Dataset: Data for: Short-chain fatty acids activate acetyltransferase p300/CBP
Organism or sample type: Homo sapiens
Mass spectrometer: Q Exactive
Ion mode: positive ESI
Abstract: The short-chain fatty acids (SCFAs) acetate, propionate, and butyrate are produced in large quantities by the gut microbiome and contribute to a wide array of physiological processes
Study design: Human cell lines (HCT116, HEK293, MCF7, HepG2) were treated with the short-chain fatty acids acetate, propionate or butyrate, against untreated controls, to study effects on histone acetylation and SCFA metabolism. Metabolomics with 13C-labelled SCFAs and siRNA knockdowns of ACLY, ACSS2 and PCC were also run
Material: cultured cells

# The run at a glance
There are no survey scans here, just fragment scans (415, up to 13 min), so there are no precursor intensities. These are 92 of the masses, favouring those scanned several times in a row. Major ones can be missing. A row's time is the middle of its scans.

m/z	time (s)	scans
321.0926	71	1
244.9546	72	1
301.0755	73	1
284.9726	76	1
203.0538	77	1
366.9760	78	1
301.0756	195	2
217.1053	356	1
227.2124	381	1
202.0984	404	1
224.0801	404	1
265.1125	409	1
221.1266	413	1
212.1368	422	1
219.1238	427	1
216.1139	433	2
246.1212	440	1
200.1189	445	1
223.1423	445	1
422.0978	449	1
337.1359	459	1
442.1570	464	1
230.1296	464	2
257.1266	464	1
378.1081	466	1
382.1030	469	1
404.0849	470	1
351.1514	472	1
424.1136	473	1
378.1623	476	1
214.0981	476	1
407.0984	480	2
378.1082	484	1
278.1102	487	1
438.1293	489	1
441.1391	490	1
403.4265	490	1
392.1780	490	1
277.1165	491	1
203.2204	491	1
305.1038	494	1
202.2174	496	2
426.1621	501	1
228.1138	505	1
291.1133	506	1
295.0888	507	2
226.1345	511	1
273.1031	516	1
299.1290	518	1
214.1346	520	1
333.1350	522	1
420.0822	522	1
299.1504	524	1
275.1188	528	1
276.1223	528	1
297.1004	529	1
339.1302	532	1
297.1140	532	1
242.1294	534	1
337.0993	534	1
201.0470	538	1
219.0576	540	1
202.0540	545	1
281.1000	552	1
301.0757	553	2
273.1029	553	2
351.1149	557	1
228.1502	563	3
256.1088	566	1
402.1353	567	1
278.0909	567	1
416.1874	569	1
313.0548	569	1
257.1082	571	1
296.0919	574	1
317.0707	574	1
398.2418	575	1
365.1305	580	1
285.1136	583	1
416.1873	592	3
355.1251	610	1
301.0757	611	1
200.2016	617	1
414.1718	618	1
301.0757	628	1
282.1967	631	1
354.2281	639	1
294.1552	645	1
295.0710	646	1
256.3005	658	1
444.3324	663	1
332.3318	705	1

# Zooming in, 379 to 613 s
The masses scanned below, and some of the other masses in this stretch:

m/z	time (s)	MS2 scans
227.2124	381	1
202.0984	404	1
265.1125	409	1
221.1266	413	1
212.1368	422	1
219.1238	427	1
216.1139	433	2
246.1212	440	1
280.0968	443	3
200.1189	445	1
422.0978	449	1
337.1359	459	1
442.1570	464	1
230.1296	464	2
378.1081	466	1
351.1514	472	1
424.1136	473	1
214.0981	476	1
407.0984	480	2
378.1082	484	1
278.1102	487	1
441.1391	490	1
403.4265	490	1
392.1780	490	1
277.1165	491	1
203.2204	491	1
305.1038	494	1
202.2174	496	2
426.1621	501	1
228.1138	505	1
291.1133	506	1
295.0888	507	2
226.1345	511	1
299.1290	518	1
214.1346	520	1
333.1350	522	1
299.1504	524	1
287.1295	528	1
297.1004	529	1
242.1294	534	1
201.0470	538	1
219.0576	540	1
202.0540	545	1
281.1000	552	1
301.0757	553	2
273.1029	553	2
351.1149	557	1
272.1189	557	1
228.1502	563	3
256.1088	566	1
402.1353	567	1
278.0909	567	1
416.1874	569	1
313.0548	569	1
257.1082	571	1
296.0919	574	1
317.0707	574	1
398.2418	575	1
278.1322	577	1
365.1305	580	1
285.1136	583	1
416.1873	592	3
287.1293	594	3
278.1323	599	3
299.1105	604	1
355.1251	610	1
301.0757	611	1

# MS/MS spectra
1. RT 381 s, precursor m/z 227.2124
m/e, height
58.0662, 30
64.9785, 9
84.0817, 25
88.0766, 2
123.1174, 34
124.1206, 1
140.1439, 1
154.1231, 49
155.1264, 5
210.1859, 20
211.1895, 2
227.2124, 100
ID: C13H27N2O+; most likely C13H26N2O as [M+H]+. No structure assigned. Estimated probability 0.99.
Chance of each structure for C13H26N2O [M+H]+:
- 2-methyl-N-(2,2,6,6-tetramethylpiperidin-4-yl)propanamide, CC(C)C(=O)NC1CC(C)(C)NC(C)(C)C1 0.25
- N-(2,2,6,6-tetramethylpiperidin-4-yl)butanamide, CCCC(=O)NC1CC(C)(C)NC(C)(C)C1 0.20
- not listed 0.55
Peaks:
- 227.2124 = C13H27N2O+ (precursor)
- 210.1859 = C13H24NO+ loss of NH3
- 154.1231 = C9H16NO+ loss of C4H11N
- 123.1174 = C9H15+
- 88.0766 = C4H10NO+
- 84.0817 = C5H10N+
- 58.0662 = C3H8N+

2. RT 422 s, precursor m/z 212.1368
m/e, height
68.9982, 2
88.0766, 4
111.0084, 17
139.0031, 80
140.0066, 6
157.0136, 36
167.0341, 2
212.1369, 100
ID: No formula scored well. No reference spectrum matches.

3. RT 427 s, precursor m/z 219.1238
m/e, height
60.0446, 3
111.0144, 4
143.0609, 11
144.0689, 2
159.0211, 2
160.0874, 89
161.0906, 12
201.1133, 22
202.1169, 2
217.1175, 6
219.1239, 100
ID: Precursor loses H2O to 201.1133. Fragments with one fitting formula: 160.0874 C9H10N3+, 143.0609 C9H7N2+. No formula scored well. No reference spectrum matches.

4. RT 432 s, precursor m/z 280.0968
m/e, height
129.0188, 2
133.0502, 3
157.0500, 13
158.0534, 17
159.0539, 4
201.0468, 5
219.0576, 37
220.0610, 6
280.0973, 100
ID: Tentative composition C18H16OP+. The selected precursor is its M+1 isotope peak.

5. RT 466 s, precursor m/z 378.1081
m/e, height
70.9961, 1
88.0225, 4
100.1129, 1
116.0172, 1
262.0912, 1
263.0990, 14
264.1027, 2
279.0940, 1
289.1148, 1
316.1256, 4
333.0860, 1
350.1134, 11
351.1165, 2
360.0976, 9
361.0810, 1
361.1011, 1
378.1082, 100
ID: Tentative composition C21H17FN3OS+. Estimated probability 0.73.
Peaks:
- 378.1082 = C21H17FN3OS+ (precursor)
- 360.0976 = C21H15FN3S+ loss of H2O
- 350.1134 = C20H17FN3S+ loss of CO
- 316.1256 = C20H15FN3+ loss of CH2OS
- 289.1148 = C19H14FN2+ loss of C2H3NOS
- 279.0940 = C17H12FN2O+ loss of C4H5NS
- 263.0990 = C17H12FN2+
- 116.0172 = C4H6NOS+
- 88.0225 = C3H6NS+
- 70.9961 = C3H3S+

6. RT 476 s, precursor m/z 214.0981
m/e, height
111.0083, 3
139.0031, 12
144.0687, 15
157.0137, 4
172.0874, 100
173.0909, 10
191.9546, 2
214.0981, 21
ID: C12H12N3O+; most likely C12H11N3O as [M+H]+. No structure assigned. Estimated probability 0.91.
Chance of each structure for C12H11N3O [M+H]+:
- 1,2,3,5-tetrahydro-[1,4]diazepino[2,3-c]quinolin-4-one, O=C1CCNc2c(cnc3ccccc23)N1 0.11
- not listed 0.89
Peaks:
- 214.0981 = C12H12N3O+ (precursor)
- 172.0874 = C10H10N3+ loss of C2H2O
- 144.0687 = C9H8N2+•

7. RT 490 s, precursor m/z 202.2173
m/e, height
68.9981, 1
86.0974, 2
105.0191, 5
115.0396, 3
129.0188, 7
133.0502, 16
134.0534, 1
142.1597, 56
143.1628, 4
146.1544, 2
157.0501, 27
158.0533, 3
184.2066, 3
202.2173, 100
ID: C12H28NO+; most likely C12H27NO as [M+H]+. No structure assigned. Estimated probability 0.90.
Chance of each structure for C12H27NO [M+H]+:
- 4-(dibutylamino)butan-2-ol, CCCCN(CCCC)CCC(C)O (in silico) 0.15
- 1-(dibutylamino)butan-2-ol, CCCCN(CCCC)CC(O)CC 0.05
- not listed 0.80
Peaks:
- 202.2173 = C12H28NO+ (precursor)
- 184.2066 = C12H26N+ loss of H2O
- 146.1544 = C8H20NO+ loss of C4H8
- 142.1597 = C9H20N+ loss of C3H8O

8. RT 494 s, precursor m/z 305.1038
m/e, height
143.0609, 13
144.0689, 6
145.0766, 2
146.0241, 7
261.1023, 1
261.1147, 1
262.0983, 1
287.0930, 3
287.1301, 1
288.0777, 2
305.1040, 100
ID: C17H13N4O2+; most likely C17H12N4O2 as [M+H]+. No structure assigned. Estimated probability 0.93. Class: Diazanaphthalenes.
Chance of each structure for C17H12N4O2 [M+H]+:
- O=c1[nH]c2ccccc2c(=O)n1N=Cc1c[nH]c2ccccc12 0.19
- O=c1[nH]c2ccccc2c(=O)n1Nc1ccc2ccccc2n1 (in silico) 0.14
- not listed 0.67
Peaks:
- 305.1040 = C17H13N4O2+ (precursor)
- 288.0777 = C17H10N3O2+ loss of NH3
- 262.0983 = C16H12N3O+ loss of HNCO
- 261.1147 = C16H13N4+ loss of CO2
- 145.0766 = C9H9N2+
- 144.0689 = C9H8N2+•
- 143.0609 = C9H7N2+

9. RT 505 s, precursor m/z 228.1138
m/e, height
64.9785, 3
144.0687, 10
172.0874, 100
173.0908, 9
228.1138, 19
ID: C13H14N3O+; most likely C13H13N3O as [M+H]+. No structure assigned. Estimated probability 0.91.
Chance of each structure for C13H13N3O [M+H]+:
- CC1CNc2c(cnc3ccccc23)NC1=O 0.36
- not listed 0.64
Peaks:
- 228.1138 = C13H14N3O+ (precursor)
- 172.0874 = C10H10N3+ loss of C3H4O
- 144.0687 = C9H8N2+•

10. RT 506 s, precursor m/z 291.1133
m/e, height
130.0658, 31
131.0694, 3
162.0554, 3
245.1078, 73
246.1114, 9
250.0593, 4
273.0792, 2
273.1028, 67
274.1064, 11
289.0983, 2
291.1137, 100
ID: C18H15N2O2+; most likely C18H14N2O2 as [M+H]+. No structure assigned. Estimated probability 0.87.
Peaks:
- 291.1137 = C18H15N2O2+ (precursor)
- 273.1028 = C18H13N2O+ loss of H2O
- 245.1078 = C17H13N2+ loss of CH2O2
- 162.0554 = C9H8NO2+
- 130.0658 = C9H8N+

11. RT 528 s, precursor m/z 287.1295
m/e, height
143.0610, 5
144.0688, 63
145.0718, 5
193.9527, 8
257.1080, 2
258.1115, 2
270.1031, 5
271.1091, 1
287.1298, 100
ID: Tentative composition C18H15N4+. Estimated probability 0.64.
Peaks:
- 287.1298 = C18H15N4+ (precursor)
- 270.1031 = C18H12N3+ loss of NH3
- 144.0688 = C9H8N2+•
- 143.0610 = C9H7N2+

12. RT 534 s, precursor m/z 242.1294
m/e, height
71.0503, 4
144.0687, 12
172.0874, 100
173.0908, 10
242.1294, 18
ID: C14H16N3O+; most likely C14H15N3O as [M+H]+. No structure assigned. Estimated probability 0.96.
Peaks:
- 242.1294 = C14H16N3O+ (precursor)
- 172.0874 = C10H10N3+ loss of C4H6O
- 144.0687 = C9H8N2+•

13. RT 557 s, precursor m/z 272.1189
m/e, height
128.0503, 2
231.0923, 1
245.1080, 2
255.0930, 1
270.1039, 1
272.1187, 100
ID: The ion is C18H14N3+. Estimated probability 0.99.
Peaks:
- 272.1187 = C18H14N3+ (precursor)
- 255.0930 = C18H11N2+ loss of NH3
- 245.1080 = C17H13N2+ loss of HCN
- 231.0923 = C16H11N2+ loss of C2H3N
- 128.0503 = C9H6N+

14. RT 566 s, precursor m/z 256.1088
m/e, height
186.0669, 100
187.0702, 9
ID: Tentative composition C14H14N3O2+. Estimated probability 0.70.
Peaks:
- 186.0669 = C10H8N3O+ loss of C4H6O

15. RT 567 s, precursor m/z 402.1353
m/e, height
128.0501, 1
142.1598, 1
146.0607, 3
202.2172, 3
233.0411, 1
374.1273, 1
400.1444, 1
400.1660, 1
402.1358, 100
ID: Fragments with one fitting formula: 142.1598 C9H20N+, 128.0501 C9H6N+. No formula scored well. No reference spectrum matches.

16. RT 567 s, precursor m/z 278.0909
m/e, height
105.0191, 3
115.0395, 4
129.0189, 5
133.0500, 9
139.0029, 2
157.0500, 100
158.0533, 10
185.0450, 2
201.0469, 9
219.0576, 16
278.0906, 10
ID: Formula candidates: C9H17N3O5P+, score 0.49. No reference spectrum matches.

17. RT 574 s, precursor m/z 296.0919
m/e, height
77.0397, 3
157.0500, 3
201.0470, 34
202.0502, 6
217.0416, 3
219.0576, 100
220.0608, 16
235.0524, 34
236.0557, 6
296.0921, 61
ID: Tentatively O=P(Oc1ccccc1)(c1ccccc1)c1ccccc1 (C18H15O2P, [M+H]+). The selected precursor is its M+1 isotope peak. Estimated probability 0.61.

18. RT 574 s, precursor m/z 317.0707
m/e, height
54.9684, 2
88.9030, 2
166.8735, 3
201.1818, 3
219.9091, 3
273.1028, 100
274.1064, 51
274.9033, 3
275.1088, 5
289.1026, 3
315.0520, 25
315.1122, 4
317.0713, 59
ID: The ion is C18H15NaO2P+. Another ion of the same compound would help confirm this. Some main peaks are unassigned, so the spectrum may be mixed.

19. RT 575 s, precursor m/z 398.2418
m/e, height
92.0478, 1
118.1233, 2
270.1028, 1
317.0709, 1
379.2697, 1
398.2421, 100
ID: Tentatively CC(C)(C)C(=O)Nc1cc(NC(=O)C(C)(C)C)cc(NC(=O)C(C)(C)C)c1 (C21H33N3O3, [M+Na]+). Another ion of the same compound would help confirm this. Estimated probability 0.67.
Peaks:
- 398.2421 = C21H33N3NaO3+ (precursor)
- 118.1233 = C6H16NO+
- 92.0478 = C4H7NNa+

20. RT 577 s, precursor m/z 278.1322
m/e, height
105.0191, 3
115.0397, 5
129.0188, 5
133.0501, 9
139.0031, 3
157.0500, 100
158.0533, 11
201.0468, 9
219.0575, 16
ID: Likely Triethyl citrate, CCOC(=O)CC(O)(CC(=O)OCC)C(=O)OCC (C12H20O7, [M+H]+). Estimated probability 0.85. Class: Carboxylic acids and derivatives. The selected precursor is its M+1 isotope peak.

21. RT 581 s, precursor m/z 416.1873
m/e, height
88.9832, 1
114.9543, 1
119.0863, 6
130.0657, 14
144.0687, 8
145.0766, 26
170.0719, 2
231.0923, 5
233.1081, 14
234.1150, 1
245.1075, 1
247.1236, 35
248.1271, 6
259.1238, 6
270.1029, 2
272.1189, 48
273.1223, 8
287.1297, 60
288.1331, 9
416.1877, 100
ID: Fragments with one fitting formula: 145.0766 C9H9N2+, 130.0657 C9H8N+, 119.0863 C9H11+. Often a marker: 130.0657 (indole methylene); isomers are possible. No formula scored well. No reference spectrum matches.

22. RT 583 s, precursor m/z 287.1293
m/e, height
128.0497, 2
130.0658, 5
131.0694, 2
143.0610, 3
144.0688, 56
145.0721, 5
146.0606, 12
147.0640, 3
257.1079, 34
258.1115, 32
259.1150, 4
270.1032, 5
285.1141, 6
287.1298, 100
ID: Possibly a dimer of the ion at 144.0688. Fragments with one fitting formula: 130.0658 C9H8N+. No formula scored well. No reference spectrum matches.

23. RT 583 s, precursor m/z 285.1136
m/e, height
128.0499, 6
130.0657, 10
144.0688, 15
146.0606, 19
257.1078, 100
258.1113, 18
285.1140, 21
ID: Tentative composition C18H13N4+.

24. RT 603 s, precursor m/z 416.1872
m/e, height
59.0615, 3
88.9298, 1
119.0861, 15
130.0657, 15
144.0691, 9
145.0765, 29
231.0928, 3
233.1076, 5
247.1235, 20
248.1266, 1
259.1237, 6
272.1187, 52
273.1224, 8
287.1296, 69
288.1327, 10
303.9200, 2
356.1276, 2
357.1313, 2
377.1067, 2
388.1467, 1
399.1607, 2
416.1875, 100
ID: Fragments with one fitting formula: 145.0765 C9H9N2+, 130.0657 C9H8N+, 119.0861 C9H11+. Often a marker: 130.0657 (indole methylene); isomers are possible. No formula scored well. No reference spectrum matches.

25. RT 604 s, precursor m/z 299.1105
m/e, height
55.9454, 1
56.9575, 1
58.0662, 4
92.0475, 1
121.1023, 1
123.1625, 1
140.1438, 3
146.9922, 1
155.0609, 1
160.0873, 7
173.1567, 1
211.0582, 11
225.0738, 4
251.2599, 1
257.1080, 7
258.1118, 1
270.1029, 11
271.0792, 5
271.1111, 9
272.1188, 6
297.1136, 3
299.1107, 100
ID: The ion is C12H20NaO7+.

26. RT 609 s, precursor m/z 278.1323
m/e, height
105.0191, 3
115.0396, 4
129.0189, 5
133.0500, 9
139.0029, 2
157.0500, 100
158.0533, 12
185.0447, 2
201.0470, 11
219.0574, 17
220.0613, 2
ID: Likely Triethyl citrate, CCOC(=O)CC(O)(CC(=O)OCC)C(=O)OCC (C12H20O7, [M+H]+). Estimated probability 0.86. Class: Carboxylic acids and derivatives. The selected precursor is its M+1 isotope peak.

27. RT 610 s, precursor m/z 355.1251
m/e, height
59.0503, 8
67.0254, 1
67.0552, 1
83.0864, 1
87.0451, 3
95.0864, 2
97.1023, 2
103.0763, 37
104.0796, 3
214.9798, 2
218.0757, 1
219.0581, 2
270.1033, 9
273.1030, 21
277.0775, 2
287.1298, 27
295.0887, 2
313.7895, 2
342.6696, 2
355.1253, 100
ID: Fragments with one fitting formula: 103.0763 C5H11O2+, 95.0864 C7H11+. No formula scored well. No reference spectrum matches.

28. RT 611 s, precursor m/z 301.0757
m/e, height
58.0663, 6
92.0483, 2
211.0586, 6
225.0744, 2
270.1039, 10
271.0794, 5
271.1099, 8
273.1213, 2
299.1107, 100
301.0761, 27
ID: Tentative composition C18H15NaOP+. Another ion of the same compound would help confirm this. Some main peaks are unassigned, so the spectrum may be mixed.

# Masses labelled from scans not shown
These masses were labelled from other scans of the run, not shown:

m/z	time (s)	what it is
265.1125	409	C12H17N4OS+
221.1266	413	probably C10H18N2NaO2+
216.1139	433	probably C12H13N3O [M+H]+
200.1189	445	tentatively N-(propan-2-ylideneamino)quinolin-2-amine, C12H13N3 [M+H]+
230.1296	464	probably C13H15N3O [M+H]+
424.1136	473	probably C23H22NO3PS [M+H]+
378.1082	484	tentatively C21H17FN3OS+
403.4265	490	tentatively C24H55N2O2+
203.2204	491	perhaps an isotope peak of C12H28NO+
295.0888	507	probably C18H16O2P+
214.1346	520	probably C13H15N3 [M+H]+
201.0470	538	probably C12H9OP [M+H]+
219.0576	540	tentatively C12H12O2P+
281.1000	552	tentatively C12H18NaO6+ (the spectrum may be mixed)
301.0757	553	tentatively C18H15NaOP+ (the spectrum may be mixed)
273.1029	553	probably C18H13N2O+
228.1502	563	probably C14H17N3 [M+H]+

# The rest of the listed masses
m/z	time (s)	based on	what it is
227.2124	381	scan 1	probably C13H26N2O [M+H]+
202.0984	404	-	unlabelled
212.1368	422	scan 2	unlabelled
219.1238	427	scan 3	unlabelled
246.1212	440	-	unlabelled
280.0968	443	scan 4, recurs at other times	perhaps an isotope peak of C18H16OP+ (perhaps background, or a peak's tail)
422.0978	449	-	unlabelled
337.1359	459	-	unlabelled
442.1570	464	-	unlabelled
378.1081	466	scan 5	tentatively C21H17FN3OS+
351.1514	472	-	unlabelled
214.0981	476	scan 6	probably C12H11N3O [M+H]+
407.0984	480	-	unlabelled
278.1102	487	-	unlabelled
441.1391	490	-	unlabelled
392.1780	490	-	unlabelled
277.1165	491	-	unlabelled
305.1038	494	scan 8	probably C17H12N4O2 [M+H]+
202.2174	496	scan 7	probably C12H27NO [M+H]+
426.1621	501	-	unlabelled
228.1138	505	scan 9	probably C13H13N3O [M+H]+
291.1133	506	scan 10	probably C18H14N2O2 [M+H]+
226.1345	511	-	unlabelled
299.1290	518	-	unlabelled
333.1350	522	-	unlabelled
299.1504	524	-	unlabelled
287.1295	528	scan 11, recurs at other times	tentatively C18H15N4+ (perhaps background, or a peak's tail)
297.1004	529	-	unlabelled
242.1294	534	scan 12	probably C14H15N3O [M+H]+
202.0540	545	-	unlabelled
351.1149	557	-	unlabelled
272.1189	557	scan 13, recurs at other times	C18H14N3+ (perhaps background, or a peak's tail)
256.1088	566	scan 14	tentatively C14H14N3O2+
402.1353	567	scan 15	unlabelled
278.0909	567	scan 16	unlabelled
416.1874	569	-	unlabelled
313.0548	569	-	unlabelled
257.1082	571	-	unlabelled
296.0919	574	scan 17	perhaps an isotope peak of C18H16O2P+
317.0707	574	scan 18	probably C18H15NaO2P+ (the spectrum may be mixed)
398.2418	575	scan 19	tentatively CC(C)(C)C(=O)Nc1cc(NC(=O)C(C)(C)C)cc(NC(=O)C(C)(C)C)c1, C21H33N3O3 [M+Na]+, usually a lab contaminant
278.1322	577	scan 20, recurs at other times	perhaps an isotope peak of C12H21O7+ (perhaps background, or a peak's tail)
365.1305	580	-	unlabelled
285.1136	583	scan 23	tentatively C18H13N4+
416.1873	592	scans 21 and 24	unlabelled
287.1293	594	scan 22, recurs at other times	unlabelled (perhaps background, or a peak's tail)
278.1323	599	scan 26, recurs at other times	perhaps an isotope peak of C12H21O7+ (perhaps background, or a peak's tail)
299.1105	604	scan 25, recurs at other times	probably C12H20NaO7+ (perhaps background, or a peak's tail)
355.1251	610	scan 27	unlabelled
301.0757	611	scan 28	tentatively C18H15NaOP+ (the spectrum may be mixed)